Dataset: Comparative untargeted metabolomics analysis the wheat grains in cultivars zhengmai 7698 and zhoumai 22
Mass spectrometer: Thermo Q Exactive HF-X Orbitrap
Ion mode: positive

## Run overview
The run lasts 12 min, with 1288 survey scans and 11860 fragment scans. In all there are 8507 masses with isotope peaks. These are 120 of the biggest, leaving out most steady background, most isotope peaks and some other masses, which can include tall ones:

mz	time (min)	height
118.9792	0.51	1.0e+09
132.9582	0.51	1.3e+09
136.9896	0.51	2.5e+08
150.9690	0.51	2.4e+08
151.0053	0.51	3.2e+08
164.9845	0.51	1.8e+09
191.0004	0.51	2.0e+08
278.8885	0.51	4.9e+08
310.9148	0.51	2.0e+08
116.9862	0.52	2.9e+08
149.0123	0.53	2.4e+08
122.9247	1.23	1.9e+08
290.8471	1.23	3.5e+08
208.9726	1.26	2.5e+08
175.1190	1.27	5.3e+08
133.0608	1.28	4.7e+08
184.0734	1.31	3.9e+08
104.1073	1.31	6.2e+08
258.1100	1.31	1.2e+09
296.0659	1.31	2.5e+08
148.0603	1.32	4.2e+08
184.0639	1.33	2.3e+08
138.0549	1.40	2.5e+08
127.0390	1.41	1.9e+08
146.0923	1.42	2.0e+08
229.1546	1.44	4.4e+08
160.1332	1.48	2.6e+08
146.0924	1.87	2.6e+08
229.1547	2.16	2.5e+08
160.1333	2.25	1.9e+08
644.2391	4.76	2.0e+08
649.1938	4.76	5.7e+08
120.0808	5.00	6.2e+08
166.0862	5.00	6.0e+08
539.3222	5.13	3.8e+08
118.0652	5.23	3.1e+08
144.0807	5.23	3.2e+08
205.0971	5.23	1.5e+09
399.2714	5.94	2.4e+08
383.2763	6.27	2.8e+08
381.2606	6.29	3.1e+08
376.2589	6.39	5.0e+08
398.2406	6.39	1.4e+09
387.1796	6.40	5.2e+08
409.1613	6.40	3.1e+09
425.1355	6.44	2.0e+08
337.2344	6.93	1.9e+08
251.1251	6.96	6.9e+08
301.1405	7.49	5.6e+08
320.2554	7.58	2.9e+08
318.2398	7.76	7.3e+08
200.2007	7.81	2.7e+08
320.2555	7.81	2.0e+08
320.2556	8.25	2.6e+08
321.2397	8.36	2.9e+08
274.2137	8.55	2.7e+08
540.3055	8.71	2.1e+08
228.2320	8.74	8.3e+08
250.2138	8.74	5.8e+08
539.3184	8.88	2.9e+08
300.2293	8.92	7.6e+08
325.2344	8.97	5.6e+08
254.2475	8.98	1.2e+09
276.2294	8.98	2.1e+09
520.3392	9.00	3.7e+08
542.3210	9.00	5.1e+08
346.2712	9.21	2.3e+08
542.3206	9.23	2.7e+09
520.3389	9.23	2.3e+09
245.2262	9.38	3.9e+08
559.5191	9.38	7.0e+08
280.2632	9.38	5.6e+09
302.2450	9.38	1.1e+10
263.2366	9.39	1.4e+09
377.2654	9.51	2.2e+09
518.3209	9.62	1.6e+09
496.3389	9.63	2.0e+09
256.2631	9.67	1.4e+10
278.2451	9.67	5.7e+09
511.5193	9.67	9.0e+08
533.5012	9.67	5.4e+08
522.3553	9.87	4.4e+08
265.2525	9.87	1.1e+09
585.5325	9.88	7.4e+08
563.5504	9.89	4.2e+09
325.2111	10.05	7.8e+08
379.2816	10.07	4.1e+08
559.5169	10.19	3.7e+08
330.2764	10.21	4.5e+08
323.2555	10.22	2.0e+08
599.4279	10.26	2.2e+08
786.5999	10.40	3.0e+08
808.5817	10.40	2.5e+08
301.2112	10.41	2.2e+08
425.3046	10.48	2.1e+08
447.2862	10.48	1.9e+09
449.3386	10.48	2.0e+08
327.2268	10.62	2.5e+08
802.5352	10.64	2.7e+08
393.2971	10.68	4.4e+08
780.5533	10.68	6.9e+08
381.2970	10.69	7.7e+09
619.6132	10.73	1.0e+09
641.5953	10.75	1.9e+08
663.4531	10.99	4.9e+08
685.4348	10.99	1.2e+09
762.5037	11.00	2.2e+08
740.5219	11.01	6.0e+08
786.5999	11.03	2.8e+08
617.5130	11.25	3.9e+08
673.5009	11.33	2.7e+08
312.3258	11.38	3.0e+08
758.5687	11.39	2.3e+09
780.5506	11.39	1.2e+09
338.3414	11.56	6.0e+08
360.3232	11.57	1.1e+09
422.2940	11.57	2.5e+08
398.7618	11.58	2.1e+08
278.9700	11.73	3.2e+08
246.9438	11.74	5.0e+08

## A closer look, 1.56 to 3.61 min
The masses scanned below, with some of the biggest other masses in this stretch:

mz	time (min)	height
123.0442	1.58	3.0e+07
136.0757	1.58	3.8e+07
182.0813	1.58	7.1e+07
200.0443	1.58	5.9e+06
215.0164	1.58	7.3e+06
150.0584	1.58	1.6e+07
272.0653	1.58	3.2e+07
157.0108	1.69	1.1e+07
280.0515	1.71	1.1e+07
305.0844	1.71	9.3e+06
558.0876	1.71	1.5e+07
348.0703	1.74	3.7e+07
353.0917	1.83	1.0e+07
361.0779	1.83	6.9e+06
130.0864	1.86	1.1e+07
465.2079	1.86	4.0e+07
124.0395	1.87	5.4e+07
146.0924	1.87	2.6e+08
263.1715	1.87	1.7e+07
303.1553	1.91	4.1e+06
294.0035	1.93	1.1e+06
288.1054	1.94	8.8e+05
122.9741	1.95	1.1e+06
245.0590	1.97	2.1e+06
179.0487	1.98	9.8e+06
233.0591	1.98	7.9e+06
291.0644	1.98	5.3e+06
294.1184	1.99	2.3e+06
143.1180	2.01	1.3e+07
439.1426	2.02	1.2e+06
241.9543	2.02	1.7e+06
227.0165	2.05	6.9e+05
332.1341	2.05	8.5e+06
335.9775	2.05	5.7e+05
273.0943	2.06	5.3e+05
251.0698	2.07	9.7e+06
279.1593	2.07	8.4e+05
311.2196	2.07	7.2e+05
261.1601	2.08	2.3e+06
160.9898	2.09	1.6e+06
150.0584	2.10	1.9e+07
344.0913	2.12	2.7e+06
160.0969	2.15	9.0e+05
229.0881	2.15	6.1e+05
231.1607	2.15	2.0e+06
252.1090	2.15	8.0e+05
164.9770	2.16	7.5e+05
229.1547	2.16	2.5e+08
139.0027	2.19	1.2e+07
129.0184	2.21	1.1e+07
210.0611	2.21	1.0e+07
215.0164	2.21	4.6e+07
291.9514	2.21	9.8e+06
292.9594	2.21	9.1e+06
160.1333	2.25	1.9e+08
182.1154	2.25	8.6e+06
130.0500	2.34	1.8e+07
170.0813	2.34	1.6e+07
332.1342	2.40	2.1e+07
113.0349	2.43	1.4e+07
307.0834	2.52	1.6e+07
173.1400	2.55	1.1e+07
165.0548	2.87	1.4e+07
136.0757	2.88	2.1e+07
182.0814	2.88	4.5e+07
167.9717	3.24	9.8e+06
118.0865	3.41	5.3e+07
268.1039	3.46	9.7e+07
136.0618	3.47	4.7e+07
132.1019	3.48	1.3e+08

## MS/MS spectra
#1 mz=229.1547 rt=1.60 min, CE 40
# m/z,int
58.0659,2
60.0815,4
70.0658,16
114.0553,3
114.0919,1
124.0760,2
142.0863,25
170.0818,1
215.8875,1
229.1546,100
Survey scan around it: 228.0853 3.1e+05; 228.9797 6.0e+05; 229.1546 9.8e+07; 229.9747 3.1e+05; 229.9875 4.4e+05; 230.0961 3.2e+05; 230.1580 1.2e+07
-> [M]+ of C11H21N2O3, probably Tmap, CC(C(=O)N1CCCC1C(=O)[O-])[N+](C)(C)C.
Assigned peaks: 58.0659 C3H8N+; 60.0815 C3H10N+ protonated trimethylamine; 70.0658 C4H8N+ pyrrolinium (proline/pyrrolidine immonium); 114.0553 C5H8NO2+; 114.0919 C6H12NO+; 124.0760 C7H10NO+; 142.0863 C7H12NO2+ (loss of C4H9NO); 170.0818 C8H12NO3+ (loss of C3H9N); 229.1546 precursor
Chance of each structure for C11H20N2O3 [M]+: 0.70 Tmap, CC(C(=O)N1CCCC1C(=O)[O-])[N+](C)(C)C; 0.30 none of these

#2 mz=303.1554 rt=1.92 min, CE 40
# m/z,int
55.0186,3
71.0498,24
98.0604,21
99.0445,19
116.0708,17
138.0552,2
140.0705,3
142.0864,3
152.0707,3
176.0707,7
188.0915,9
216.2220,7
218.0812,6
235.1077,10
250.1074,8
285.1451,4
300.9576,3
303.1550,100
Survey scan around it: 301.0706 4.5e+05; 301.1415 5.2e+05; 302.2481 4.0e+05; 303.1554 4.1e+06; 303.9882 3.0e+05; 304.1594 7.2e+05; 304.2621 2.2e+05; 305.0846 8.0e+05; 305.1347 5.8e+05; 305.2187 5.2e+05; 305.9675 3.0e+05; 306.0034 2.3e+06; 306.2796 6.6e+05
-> Tentatively Mycosporine glutaminol, COC1=C(NC(CO)CCC(N)=O)CC(O)(CO)CC1=O (C13H22N2O6, [M+H]+).
Assigned peaks: 55.0186 C3H3O+; 71.0498 C4H7O+; 98.0604 C5H8NO+; 99.0445 C5H7O2+; 116.0708 C5H10NO2+; 138.0552 C7H8NO2+; 140.0705 C7H10NO2+; 142.0864 C7H12NO2+; 152.0707 C8H10NO2+; 176.0707 C10H10NO2+; 188.0915 C8H14NO4+; 218.0812 C12H12NO3+; 235.1077 C12H15N2O3+; 250.1074 C13H16NO4+ (loss of 2 H2O + NH3); 285.1451 C13H21N2O5+ (loss of H2O); 303.1550 precursor
Chance of each structure for C13H22N2O6 [M+H]+: 0.61 Mycosporine glutaminol, COC1=C(NC(CO)CCC(N)=O)CC(O)(CO)CC1=O; 0.07 Mycosporine-ornithine, COC1=C(NCCCC(N)C(=O)O)CC(O)(CO)CC1=O; 0.32 none of these

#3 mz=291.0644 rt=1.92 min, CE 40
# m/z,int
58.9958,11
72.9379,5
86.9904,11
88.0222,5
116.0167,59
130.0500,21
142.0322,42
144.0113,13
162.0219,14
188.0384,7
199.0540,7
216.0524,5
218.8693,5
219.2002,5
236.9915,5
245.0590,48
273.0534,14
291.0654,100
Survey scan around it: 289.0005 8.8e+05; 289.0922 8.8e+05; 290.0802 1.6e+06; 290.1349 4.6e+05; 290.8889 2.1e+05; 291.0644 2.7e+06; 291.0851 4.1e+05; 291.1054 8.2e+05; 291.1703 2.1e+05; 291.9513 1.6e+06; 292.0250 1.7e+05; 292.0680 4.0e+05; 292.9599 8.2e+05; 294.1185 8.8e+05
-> Ion formula probably C10H15N2O6S+.
Assigned peaks: 58.9958 C2H3S+; 86.9904 C3H3OS+; 88.0222 C3H6NS+; 116.0167 C4H6NOS+; 130.0500 C5H8NO3+; 142.0322 C6H8NOS+; 144.0113 C5H6NO2S+; 162.0219 C5H8NO3S+; 188.0384 C7H10NO3S+; 199.0540 C8H11N2O2S+ (loss of C2H4O4); 245.0590 C9H13N2O4S+ (loss of CH2O2); 291.0654 precursor

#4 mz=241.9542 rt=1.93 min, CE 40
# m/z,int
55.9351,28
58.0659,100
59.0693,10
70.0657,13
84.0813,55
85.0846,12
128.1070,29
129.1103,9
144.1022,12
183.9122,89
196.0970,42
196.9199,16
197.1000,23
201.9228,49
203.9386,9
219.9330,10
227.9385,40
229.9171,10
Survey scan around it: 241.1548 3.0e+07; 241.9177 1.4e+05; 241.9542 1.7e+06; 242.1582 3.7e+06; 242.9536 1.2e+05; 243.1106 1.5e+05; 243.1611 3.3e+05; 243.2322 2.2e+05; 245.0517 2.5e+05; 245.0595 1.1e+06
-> Reads as iron adduct ion (FeC4H10O6S+). The spectrum may be mixed.

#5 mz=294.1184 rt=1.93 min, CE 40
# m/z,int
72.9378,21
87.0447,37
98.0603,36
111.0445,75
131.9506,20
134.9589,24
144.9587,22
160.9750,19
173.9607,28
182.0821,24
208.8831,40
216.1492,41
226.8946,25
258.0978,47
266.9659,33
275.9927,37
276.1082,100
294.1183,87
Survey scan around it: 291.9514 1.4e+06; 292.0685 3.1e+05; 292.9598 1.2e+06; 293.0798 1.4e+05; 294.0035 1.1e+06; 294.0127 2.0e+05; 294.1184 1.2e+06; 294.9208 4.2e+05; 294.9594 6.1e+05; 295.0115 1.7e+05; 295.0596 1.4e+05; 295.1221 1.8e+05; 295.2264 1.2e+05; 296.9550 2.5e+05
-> Ion formula probably C11H20NO8+. A better scan would help confirm this. The spectrum may be mixed.

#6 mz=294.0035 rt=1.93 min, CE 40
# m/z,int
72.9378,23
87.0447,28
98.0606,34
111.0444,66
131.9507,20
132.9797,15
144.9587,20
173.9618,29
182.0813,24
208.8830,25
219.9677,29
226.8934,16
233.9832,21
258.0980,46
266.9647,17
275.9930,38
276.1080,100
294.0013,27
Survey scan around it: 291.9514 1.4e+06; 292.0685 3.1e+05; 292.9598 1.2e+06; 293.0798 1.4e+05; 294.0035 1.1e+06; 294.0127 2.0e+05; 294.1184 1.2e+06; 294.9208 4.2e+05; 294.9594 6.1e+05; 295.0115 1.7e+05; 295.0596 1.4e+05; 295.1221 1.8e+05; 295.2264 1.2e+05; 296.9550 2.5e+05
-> Reads as inorganic or metal-containing ion. The spectrum may be mixed.

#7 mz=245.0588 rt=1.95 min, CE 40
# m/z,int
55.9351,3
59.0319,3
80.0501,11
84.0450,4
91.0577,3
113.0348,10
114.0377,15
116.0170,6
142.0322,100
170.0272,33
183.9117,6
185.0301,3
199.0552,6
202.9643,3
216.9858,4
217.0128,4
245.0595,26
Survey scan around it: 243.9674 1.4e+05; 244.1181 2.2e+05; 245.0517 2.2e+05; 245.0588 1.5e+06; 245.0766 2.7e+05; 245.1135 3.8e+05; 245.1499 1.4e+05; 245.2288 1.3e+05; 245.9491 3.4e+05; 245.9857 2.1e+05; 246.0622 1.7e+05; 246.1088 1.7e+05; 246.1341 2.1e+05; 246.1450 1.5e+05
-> Ion formula probably C9H13N2O4S+. Likely class: Carboxylic acids and derivatives.
Assigned peaks: 80.0501 C5H6N+; 84.0450 C4H6NO+; 113.0348 C4H5N2O2+; 114.0377 C5H8NS+; 116.0170 C4H6NOS+; 142.0322 C6H8NOS+; 170.0272 C7H8NO2S+ (loss of C2H5NO2); 245.0595 precursor

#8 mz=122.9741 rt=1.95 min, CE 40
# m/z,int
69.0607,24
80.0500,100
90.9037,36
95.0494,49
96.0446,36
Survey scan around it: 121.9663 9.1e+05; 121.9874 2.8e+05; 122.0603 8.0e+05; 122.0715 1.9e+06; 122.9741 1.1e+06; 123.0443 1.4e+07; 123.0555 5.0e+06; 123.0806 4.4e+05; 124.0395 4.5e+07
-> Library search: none. Formula: undetermined. The spectrum may be mixed.

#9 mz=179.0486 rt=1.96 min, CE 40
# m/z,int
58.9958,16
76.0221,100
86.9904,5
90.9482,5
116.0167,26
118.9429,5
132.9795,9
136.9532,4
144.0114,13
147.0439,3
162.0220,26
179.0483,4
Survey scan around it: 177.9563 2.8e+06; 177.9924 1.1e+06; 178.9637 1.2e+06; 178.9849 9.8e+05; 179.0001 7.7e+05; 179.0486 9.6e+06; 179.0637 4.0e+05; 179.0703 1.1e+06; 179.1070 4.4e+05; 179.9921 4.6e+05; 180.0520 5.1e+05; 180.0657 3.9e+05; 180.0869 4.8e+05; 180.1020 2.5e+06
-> Level 3: C5H10N2O3S | [M+H]+ | Cys-gly or isomer | N(CC(=O)O)=C(O)C(N)CS.
Assigned peaks: 58.9958 C2H3S+; 76.0221 C2H6NS+; 86.9904 C3H3OS+ (loss of C2H8N2O2); 116.0167 C4H6NOS+ (loss of CH5NO2); 144.0114 C5H6NO2S+ (loss of H2O + NH3); 162.0220 C5H8NO3S+ (loss of NH3); 179.0483 precursor

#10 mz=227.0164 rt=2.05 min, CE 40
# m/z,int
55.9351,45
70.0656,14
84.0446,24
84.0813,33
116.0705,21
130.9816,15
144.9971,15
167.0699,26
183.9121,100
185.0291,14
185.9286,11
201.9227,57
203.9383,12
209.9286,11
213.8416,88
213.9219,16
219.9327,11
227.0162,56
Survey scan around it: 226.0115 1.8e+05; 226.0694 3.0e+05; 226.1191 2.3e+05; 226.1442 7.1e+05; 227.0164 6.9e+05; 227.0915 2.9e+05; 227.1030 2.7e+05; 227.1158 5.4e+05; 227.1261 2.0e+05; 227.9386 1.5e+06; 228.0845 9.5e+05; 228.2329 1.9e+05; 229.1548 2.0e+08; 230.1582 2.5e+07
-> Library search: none. Formula: undetermined. The spectrum may be mixed.

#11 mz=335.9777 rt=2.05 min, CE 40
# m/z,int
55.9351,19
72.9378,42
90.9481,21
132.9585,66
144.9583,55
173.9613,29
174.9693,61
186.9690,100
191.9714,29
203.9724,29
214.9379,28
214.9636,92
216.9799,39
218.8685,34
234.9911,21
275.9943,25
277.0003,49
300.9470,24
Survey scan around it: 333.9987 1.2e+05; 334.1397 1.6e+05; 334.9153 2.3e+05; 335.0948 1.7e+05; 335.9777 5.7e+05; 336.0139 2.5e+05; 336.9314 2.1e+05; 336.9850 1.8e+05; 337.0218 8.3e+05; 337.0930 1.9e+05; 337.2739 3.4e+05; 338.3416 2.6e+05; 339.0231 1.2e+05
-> Reads as inorganic or metal-containing ion.

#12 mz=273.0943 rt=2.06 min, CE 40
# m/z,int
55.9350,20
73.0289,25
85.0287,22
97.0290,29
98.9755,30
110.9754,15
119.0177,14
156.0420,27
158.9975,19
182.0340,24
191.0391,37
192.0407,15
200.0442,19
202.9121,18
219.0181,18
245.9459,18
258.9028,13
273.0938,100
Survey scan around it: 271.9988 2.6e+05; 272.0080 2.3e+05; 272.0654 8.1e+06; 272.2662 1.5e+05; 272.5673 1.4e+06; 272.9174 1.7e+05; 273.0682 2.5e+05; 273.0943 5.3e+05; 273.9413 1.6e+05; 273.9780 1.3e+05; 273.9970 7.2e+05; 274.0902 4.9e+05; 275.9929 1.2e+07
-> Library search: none. Formula: undetermined. By mass alone: 97.0290 C5H5O2+, 85.0287 C4H5O2+, 73.0289 C3H5O2+. The spectrum may be mixed.

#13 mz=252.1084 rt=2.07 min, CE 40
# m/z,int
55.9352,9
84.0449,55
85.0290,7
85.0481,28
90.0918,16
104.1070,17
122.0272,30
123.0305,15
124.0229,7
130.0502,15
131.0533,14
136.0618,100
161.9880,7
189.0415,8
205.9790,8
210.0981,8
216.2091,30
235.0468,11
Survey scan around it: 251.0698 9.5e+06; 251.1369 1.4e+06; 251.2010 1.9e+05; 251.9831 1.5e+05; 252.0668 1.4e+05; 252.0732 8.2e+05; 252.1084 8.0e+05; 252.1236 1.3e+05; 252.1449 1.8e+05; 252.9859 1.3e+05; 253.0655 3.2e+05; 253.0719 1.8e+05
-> Ion formula probably C10H14N5O3+. A better scan would help confirm this. The spectrum may be mixed.
Assigned peaks: 84.0449 C4H6NO+; 85.0290 C4H5O2+; 130.0502 C5H8NO3+; 136.0618 C5H6N5+; 189.0415 C8H5N4O2+
Chance of each structure for C10H13N5O3 [M+H]+: 0.08 cordycepin, Nc1ncnc2c1ncn2C1OC(CO)CC1O; 0.04 Oxetanocin A, Nc1ncnc2c1ncn2C1OC(CO)C1CO; 0.88 none of these

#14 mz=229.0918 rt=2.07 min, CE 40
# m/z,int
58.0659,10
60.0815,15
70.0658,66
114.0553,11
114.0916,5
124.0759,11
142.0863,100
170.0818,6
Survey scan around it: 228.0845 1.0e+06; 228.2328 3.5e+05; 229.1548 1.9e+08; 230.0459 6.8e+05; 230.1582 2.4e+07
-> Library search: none. Formula: undetermined. By mass alone: 114.0553 C5H8NO2+, 70.0658 C4H8N+. The spectrum may be mixed.

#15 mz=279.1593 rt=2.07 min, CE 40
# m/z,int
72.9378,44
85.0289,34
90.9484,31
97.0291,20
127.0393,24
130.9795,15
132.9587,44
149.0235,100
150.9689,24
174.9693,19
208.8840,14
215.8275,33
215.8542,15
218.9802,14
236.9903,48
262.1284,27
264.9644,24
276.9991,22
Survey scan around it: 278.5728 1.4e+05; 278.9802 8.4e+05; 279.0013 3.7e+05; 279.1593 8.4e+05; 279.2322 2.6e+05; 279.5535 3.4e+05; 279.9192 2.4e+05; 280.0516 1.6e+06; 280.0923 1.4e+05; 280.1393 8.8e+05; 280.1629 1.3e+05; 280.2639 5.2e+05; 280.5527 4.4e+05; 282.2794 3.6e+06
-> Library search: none. Formula: undetermined. By mass alone: 127.0393 C6H7O3+, 97.0291 C5H5O2+, 85.0289 C4H5O2+. The spectrum may be mixed.

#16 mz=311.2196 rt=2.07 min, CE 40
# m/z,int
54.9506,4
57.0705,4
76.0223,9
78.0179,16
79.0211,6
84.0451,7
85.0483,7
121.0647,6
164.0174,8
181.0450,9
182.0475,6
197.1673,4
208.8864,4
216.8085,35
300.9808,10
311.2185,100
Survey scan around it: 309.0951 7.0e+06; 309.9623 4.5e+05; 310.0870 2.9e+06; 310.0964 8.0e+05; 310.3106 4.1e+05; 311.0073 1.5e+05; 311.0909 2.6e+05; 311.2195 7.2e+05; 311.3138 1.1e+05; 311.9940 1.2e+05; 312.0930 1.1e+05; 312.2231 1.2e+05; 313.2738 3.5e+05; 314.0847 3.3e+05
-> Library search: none. Formula: undetermined. By mass alone: 84.0451 C4H6NO+, 57.0705 C4H9+.

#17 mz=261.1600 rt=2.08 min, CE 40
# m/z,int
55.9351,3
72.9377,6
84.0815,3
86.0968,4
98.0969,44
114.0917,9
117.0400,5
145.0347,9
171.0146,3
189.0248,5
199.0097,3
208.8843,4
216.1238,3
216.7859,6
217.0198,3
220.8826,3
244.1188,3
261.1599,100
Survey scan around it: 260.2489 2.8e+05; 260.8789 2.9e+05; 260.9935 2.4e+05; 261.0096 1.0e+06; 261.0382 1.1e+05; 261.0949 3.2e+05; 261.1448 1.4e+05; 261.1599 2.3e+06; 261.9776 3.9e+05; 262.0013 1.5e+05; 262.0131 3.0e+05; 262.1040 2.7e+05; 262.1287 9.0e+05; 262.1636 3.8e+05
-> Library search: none. Ranked ion formulas (unconfirmed): C15H21N2O2+ 0.24. By mass alone: 114.0917 C6H12NO+, 98.0969 C6H12N+, 86.0968 C5H12N+, 84.0815 C5H10N+.

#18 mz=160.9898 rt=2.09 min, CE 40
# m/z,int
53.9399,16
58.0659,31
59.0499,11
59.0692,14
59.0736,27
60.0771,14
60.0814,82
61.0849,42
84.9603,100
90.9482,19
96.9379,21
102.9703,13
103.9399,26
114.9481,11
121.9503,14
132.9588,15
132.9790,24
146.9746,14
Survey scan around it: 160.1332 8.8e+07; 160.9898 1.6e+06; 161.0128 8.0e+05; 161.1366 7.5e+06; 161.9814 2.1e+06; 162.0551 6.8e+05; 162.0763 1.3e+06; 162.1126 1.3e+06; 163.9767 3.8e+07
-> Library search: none. Formula: undetermined. The spectrum may be mixed.

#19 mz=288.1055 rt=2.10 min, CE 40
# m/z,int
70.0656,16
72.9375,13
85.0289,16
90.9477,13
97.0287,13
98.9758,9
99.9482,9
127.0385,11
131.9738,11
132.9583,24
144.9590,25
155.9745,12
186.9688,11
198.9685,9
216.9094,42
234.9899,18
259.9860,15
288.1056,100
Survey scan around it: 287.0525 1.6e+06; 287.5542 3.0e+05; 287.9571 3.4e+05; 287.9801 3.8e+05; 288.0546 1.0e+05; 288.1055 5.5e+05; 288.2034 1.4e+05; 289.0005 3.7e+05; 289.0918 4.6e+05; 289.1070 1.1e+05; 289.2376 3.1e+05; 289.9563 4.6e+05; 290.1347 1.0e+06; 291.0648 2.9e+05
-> Ion formula probably C10H19NNaO7+. This ion alone may not settle the call. The spectrum may be mixed.

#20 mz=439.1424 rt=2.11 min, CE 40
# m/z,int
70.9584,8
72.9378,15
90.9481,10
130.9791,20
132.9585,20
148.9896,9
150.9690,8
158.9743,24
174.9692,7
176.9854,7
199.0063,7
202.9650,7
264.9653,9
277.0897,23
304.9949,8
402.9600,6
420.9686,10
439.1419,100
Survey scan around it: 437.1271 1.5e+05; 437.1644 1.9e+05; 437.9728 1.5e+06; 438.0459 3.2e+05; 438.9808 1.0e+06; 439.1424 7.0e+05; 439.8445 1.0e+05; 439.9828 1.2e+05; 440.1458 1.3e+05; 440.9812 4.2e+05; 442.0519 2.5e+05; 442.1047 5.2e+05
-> Reads as iron adduct ion (FeC15H33N3O6S+). The spectrum may be mixed.

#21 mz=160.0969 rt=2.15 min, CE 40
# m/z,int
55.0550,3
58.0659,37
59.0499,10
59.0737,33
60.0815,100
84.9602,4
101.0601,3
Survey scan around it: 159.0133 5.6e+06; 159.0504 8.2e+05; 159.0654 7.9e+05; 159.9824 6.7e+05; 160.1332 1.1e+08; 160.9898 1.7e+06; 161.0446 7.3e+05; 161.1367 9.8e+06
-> Ion formula C7H14NO3+; adduct and structure open.
Assigned peaks: 58.0659 C3H8N+; 59.0499 C3H7O+; 60.0815 C3H10N+
Chance of each structure: 0.06 C[N+](C)(C)C(C=O)CC(=O)O as [M]+ (in silico); 0.05 C[N+](C)(C)C(CC=O)C(=O)O as [M]+ (in silico); 0.04 C[N+](C)(C)CCC(=O)C(=O)O as [M]+ (in silico); 0.03 3-Dehydrocarnitine, C[N+](C)(C)CC(=O)CC(=O)[O-] as [M+H]+; 0.82 none of these

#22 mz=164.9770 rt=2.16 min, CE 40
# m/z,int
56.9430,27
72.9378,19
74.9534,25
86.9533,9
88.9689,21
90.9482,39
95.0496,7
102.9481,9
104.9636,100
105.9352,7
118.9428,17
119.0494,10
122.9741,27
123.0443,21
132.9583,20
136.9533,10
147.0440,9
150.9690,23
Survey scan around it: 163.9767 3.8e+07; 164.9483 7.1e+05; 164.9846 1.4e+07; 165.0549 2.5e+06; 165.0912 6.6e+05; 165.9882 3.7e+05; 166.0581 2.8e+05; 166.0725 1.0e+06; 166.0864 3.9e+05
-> Reads as inorganic or metal-containing ion. The spectrum may be mixed.

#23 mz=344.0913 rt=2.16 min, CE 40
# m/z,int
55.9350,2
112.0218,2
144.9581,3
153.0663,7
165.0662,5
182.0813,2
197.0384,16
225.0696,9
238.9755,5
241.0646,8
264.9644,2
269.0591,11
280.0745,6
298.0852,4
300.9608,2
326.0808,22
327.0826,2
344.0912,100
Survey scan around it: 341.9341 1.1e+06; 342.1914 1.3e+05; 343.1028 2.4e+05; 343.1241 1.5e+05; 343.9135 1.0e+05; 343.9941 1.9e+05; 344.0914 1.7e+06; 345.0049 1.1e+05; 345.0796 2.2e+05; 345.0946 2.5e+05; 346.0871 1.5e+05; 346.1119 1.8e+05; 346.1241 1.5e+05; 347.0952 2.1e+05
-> Likely formula C13H17N3O6S ([M+H]+, ion C13H18N3O6S+).
Assigned peaks: 112.0218 C5H6NS+; 153.0663 C7H9N2O2+; 165.0662 C8H9N2O2+; 182.0813 C9H12NO3+; 197.0384 C8H9N2O2S+; 225.0696 C10H13N2O2S+; 241.0646 C10H13N2O3S+; 269.0591 C11H13N2O4S+ (loss of C2H5NO2); 280.0745 C12H14N3O3S+ (loss of CH2O2 + H2O); 298.0852 C12H16N3O4S+ (loss of CH2O2); 326.0808 C13H16N3O5S+ (loss of H2O); 344.0912 precursor

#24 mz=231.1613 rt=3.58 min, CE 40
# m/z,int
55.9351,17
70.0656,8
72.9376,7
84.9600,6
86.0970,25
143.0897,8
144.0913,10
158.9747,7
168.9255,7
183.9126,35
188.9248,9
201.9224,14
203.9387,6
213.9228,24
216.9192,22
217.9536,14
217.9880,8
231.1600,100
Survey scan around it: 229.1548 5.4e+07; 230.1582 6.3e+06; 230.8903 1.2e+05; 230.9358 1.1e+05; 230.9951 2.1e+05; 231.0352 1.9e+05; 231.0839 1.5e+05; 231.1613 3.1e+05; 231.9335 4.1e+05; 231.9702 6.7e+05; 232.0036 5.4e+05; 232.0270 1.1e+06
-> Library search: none. Formula: undetermined. By mass alone: 86.0970 C5H12N+, 70.0656 C4H8N+. The spectrum may be mixed.

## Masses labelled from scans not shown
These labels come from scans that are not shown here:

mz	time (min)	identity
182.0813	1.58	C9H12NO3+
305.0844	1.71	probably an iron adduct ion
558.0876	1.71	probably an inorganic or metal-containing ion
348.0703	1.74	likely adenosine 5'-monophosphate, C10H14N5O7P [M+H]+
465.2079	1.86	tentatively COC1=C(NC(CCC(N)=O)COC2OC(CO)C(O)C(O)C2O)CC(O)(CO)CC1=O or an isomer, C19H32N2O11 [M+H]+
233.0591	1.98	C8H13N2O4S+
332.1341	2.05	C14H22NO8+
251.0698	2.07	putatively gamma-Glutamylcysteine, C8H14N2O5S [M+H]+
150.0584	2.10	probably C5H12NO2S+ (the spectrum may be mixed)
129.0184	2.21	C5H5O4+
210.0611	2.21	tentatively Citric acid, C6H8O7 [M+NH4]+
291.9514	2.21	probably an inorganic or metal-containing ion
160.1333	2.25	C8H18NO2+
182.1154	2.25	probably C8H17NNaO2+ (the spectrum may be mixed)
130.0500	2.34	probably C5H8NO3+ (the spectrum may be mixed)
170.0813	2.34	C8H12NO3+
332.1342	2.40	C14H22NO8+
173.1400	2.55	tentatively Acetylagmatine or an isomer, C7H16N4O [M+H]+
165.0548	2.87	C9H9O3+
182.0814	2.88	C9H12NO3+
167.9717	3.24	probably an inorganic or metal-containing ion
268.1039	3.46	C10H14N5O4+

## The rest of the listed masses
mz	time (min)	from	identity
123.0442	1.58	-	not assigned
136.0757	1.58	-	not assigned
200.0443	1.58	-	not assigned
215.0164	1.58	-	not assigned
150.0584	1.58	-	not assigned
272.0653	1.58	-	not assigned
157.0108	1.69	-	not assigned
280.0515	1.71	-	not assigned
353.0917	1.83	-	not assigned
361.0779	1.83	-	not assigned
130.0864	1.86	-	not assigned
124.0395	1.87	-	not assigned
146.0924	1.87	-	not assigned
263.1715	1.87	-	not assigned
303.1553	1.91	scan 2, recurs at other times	tentatively Mycosporine glutaminol, C13H22N2O6 [M+H]+ (perhaps background, or a peak's tail)
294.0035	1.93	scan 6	probably an inorganic or metal-containing ion
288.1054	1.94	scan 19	tentatively C10H19NNaO7+ (the spectrum may be mixed)
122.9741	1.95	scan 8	not assigned
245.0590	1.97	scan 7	tentatively C9H13N2O4S+
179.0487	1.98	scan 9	tentatively Cys-gly or an isomer, C5H10N2O3S [M+H]+
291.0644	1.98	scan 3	tentatively C10H15N2O6S+
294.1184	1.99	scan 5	tentatively C11H20NO8+ (the spectrum may be mixed)
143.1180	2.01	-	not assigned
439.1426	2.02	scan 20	probably an iron adduct ion
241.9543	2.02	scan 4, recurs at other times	probably an iron adduct ion (perhaps background, or a peak's tail)
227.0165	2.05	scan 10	not assigned
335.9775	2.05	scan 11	probably an inorganic or metal-containing ion
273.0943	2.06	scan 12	not assigned
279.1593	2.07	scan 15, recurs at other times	not assigned (perhaps background, or a peak's tail)
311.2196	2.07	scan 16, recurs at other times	not assigned (perhaps background, or a peak's tail)
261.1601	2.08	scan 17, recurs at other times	not assigned (perhaps background, or a peak's tail)
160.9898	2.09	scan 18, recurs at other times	not assigned (perhaps background, or a peak's tail)
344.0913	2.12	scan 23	probably C13H17N3O6S [M+H]+
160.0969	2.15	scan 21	C7H14NO3+
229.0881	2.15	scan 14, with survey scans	probably an isotope peak of 228.0846
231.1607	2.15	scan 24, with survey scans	probably an isotope peak of 229.1547
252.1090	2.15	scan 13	tentatively C10H14N5O3+ (the spectrum may be mixed)
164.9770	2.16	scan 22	probably an inorganic or metal-containing ion
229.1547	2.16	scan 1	likely Tmap, C11H21N2O3 [M]+
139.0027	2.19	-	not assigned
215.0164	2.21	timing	probably [M+Na]+ of the molecule that gives 210.0611 (tentatively Citric acid)
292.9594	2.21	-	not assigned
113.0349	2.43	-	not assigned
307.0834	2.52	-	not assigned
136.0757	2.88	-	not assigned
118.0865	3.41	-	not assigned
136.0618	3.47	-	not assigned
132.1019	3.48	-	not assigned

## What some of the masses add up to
- At 2.21 min, 2 masses probably come from one molecule, tentatively Citric acid (C6H8O7): 210.0611 [M+NH4]+ and 215.0164 [M+Na]+.